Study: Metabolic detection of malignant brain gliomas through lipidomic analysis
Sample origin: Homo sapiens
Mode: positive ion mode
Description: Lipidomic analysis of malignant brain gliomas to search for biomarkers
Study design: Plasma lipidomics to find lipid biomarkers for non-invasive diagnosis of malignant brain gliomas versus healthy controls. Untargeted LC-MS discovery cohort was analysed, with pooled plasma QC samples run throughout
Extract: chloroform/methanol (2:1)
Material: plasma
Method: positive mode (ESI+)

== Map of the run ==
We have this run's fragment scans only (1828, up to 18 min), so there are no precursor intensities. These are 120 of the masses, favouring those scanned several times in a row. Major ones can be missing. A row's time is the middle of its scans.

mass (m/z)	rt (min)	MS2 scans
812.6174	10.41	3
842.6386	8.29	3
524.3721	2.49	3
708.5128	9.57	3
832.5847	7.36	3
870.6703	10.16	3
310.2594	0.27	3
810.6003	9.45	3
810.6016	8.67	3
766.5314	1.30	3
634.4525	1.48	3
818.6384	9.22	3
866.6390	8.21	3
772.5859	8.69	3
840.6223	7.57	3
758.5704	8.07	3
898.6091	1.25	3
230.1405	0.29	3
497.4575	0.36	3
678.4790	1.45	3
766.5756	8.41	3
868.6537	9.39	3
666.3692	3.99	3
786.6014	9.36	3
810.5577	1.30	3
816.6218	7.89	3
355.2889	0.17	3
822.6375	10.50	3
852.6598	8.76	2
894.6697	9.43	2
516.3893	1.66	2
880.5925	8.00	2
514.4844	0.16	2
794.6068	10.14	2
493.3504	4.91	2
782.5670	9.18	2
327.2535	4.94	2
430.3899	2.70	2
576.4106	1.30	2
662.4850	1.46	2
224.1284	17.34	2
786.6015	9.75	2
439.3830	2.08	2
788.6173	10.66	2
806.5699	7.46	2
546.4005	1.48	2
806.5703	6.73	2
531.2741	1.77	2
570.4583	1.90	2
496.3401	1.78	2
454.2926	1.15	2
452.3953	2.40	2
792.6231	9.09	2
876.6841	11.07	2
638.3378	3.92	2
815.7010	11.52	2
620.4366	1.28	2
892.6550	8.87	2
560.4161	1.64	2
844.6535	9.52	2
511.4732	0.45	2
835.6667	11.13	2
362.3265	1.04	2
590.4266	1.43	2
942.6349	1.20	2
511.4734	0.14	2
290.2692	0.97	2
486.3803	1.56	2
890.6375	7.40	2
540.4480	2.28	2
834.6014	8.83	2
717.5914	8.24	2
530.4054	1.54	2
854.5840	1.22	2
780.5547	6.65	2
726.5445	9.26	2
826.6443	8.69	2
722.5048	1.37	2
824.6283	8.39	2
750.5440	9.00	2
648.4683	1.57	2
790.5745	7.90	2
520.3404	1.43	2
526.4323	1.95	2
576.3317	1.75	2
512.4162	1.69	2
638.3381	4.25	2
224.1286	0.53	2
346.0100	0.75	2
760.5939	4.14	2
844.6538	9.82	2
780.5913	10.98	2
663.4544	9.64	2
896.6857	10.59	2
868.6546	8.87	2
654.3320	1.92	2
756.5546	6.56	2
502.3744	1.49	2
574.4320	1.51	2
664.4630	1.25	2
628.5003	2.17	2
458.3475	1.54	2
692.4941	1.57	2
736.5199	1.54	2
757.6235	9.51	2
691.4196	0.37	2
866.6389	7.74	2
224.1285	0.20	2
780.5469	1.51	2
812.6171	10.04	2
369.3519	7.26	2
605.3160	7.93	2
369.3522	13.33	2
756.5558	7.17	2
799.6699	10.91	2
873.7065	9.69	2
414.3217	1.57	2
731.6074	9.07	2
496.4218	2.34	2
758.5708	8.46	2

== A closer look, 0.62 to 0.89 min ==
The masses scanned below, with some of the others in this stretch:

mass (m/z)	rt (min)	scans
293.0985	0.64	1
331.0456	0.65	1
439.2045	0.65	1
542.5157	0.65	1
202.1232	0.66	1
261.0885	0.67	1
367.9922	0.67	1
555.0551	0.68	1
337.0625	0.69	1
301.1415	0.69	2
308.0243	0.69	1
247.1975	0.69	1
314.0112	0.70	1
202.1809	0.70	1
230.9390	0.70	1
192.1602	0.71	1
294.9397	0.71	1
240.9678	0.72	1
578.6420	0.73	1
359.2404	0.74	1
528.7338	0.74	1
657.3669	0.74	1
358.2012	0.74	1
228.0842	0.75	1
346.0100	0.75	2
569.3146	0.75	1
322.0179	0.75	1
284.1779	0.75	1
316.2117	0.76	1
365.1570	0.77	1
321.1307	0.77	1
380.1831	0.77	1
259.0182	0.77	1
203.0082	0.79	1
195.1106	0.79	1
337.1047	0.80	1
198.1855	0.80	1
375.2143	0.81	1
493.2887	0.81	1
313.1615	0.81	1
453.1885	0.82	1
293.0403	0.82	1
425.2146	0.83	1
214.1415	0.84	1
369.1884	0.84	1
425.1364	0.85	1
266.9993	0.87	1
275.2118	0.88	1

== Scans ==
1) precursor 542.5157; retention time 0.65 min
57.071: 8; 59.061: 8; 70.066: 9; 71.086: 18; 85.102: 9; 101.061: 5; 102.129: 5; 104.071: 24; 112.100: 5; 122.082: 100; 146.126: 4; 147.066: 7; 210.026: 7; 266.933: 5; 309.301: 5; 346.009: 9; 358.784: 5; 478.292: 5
Tentative composition C33H68NO4+. Estimated probability 0.66.
Peak formulas, by exact mass: 147.066 C6H11O4+; 85.102 C6H13+; 71.086 C5H11+; 57.071 C4H9+

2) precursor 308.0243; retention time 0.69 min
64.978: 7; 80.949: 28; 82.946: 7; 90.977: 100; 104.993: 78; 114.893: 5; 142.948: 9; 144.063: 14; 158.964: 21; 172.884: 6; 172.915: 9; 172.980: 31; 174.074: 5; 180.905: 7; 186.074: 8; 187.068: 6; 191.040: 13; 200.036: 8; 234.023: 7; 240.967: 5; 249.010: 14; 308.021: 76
Reads as inorganic or metal-containing ion. Estimated probability 0.80.

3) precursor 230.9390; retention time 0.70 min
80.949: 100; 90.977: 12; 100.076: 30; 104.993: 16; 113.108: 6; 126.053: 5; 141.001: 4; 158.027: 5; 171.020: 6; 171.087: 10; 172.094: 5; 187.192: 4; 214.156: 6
No confident formula. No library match.

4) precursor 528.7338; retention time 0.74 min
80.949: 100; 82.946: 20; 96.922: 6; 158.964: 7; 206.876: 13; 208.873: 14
Reads as inorganic or metal-containing ion. Estimated probability 0.80.

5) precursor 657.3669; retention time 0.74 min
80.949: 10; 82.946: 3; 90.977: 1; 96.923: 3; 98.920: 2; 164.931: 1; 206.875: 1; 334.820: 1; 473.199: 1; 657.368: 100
Tentative composition C28H58NaO15+. Another ion of the same compound would help confirm this.

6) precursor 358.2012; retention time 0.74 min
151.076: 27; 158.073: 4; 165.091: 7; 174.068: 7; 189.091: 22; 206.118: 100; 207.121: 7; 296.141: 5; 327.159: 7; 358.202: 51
[M+H]+ of Laudanosine (C21H27NO4); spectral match. COc1ccc(CC2c3cc(OC)c(OC)cc3CCN2C)cc1OC. Class: Organoheterocyclic compounds > Isoquinolines and derivatives.
Peak formulas, by exact mass: 358.202 C21H28NO4+ precursor; 206.118 C12H16NO2+ (loss of C9H12O2); 189.091 C12H13O2+ (loss of C9H15NO2); 165.091 C10H13O2+ (loss of C11H15NO2); 151.076 C9H11O2+

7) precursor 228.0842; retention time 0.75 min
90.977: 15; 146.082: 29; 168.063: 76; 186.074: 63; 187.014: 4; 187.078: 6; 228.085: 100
Neutral losses: C2H2O to 186.074, C2H4O2 to 168.063. By mass alone: 146.082 C6H12NO3+. No confident formula. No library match.

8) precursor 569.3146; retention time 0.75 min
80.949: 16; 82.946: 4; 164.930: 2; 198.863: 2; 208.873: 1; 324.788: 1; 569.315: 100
Tentative composition C24H50NaO13+. Another ion of the same compound would help confirm this.

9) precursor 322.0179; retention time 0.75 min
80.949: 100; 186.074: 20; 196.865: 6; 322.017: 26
Reads as inorganic or metal-containing ion. Estimated probability 0.80.

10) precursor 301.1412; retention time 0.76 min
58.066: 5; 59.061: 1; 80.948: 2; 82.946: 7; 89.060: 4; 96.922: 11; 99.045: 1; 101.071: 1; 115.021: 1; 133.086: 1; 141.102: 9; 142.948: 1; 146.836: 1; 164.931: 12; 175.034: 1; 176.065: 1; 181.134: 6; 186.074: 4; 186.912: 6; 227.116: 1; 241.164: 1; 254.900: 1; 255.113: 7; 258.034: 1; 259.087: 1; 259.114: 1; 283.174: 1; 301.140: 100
By mass alone: 141.102 C7H13N2O+, 101.071 C4H9N2O+, 99.045 C5H7O2+, 89.060 C4H9O2+, 59.061 C2H7N2+, 58.066 C3H8N+. Possible markers: 89.060 (polyethylene glycol unit). No confident formula. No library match.

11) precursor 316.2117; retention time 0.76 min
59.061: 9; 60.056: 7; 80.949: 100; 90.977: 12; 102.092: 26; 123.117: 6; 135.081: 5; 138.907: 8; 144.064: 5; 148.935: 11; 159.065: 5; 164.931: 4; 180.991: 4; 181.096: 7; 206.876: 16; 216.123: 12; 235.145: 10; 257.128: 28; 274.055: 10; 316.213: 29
Tentative composition C16H30NO5+. Much of the strong signal is not assigned to this ion.

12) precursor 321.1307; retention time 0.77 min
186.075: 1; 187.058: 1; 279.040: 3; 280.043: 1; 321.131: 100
Ion formula C15H22NaO6+; adduct and structure open. Another ion of the same compound would help confirm this.

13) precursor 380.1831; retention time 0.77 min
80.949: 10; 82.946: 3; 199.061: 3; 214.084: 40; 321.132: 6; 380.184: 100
Elutes with scan 6, and together they fit one molecule, C21H27NO4, as [M+H]+ there and [M+Na]+ here. Tentatively Laudanosine, COc1ccc(CC2c3cc(OC)c(OC)cc3CCN2C)cc1OC (C21H27NO4, [M+Na]+). Estimated probability 0.67.
Peak formulas, by exact mass: 380.184 C21H27NNaO4+ precursor; 214.084 C11H13NNaO2+ (loss of C10H14O2)
Ranked candidates for C21H27NO4 [M+Na]+: Laudanosine, COc1ccc(CC2c3cc(OC)c(OC)cc3CCN2C)cc1OC (0.67); COc1cc2c(cc1OC)C(Cc1cccc(OC)c1OC)N(C)CC2 (0.05); none of these (0.28)

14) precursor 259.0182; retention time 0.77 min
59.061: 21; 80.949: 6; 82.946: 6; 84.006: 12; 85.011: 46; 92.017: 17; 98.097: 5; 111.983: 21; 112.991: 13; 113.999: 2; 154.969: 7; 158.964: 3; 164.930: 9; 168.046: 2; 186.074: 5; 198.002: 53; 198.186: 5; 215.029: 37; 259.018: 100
Ion C7H12N2NaO3S2+, likely [M+Na]+ of C7H12N2O3S2; structure open. Estimated probability 0.71.
Peak formulas, by exact mass: 259.018 C7H12N2NaO3S2+ precursor; 215.029 C6H12N2NaOS2+ (loss of CO2); 198.002 C6H9NNaOS2+ (loss of CH3NO2); 168.046 C6H11NNaOS+ (loss of CHNO2S); 113.999 C2H5NNaOS+ (loss of C5H7NO2S); 111.983 C2H3NNaOS+ (loss of C5H9NO2S); 98.097 C6H12N+ (loss of CNNaO3S2); 92.017 C2H6NOS+ (loss of C5H6NNaO2S); 85.011 C4H5S+ (loss of C3H7N2NaO3S); 84.006 CH3NNaO2+ (loss of C6H9NOS2); 59.061 C2H7N2+ (loss of C5H5NaO3S2)
Ranked candidates for C7H12N2O3S2 [M+Na]+: NC(=O)CSSCC=CCOC(N)=O (in silico) (0.12); none of these (0.88)

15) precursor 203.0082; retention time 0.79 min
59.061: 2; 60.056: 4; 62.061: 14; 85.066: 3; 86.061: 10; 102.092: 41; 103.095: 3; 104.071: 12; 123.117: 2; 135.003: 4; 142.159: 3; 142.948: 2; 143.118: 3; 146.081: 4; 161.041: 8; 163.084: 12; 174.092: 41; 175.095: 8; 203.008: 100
No confident formula. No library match.

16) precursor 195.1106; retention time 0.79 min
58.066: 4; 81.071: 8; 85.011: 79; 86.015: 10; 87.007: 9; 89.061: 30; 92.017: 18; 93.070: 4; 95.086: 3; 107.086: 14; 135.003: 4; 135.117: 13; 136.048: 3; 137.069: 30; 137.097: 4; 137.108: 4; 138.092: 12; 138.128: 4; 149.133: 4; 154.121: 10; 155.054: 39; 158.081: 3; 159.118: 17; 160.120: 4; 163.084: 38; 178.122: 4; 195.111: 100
Neutral losses: CH4O to 163.084. By mass alone: 89.061 C4H9O2+, 81.071 C6H9+. Possible markers: 89.061 (polyethylene glycol unit). No confident formula. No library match.

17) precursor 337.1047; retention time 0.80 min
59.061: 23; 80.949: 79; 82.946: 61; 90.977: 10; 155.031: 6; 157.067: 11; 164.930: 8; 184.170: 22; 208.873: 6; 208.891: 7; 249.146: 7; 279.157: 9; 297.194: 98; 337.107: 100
Tentative composition C18H18NaO5+. The call may need more than this one scan.

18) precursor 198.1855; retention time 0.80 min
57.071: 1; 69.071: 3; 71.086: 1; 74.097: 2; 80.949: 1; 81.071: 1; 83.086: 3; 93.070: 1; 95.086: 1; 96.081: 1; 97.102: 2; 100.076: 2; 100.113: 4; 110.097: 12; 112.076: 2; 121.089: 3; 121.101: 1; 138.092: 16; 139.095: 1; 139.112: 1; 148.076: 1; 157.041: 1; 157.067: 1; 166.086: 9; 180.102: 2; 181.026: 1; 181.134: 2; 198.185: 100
Tentative composition C12H24NO+.

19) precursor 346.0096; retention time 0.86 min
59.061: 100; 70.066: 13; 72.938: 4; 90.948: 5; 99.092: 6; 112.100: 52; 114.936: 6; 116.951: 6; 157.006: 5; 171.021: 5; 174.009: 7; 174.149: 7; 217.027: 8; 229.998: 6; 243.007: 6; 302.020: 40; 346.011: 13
Likely iron adduct ion: FeC10H14N2O8+. Estimated probability 0.56.

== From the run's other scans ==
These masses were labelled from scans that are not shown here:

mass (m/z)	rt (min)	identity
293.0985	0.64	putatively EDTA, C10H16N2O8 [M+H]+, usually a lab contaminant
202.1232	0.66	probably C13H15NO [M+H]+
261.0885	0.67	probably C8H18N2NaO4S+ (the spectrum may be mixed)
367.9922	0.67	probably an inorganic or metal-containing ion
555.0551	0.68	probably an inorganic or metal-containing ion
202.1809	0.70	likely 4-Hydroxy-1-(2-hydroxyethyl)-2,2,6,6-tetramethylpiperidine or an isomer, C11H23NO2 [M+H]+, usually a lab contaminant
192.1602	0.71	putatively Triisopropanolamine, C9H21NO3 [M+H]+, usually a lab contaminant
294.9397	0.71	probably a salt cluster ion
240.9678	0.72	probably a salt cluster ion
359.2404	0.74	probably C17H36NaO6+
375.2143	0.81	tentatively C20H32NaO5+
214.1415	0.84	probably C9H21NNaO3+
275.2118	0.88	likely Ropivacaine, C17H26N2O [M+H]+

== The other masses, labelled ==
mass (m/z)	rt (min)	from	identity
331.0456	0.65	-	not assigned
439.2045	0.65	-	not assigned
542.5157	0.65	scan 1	tentatively C33H68NO4+
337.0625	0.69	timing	probably [M+2Na-H]+ of the molecule that gives 293.0985 (putatively EDTA), usually a lab contaminant
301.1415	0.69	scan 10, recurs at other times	not assigned (perhaps background, or a peak's tail)
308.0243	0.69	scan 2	probably an inorganic or metal-containing ion
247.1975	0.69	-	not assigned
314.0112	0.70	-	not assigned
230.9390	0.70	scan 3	not assigned
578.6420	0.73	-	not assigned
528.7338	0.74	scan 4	probably an inorganic or metal-containing ion
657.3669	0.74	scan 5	tentatively C28H58NaO15+
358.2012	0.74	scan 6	putatively Laudanosine, C21H27NO4 [M+H]+
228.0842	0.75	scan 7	not assigned
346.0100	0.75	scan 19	probably an iron adduct ion
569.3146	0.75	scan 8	tentatively C24H50NaO13+
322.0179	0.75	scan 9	probably an inorganic or metal-containing ion
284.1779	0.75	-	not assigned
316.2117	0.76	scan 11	tentatively C16H30NO5+ (the spectrum may be mixed)
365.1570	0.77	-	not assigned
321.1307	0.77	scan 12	probably C15H22NaO6+
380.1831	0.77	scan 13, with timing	probably [M+Na]+ of the molecule that gives 358.2012 (putatively Laudanosine)
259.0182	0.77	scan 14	probably C7H12N2O3S2 [M+Na]+
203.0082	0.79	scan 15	not assigned
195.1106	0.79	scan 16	not assigned
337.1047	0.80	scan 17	tentatively C18H18NaO5+
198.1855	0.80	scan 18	tentatively C12H24NO+
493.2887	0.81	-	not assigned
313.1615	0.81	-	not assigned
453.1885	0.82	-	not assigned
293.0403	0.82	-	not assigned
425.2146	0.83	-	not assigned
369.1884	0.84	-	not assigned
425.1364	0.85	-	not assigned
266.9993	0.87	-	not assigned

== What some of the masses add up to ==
- At 0.64 min, 2 masses probably come from one molecule, putatively EDTA (C10H16N2O8), usually a lab contaminant: 293.0985 [M+H]+ and 337.0625 [M+2Na-H]+.
- At 0.74 min, 2 masses probably come from one molecule, putatively Laudanosine (C21H27NO4): 358.2012 [M+H]+ and 380.1831 [M+Na]+.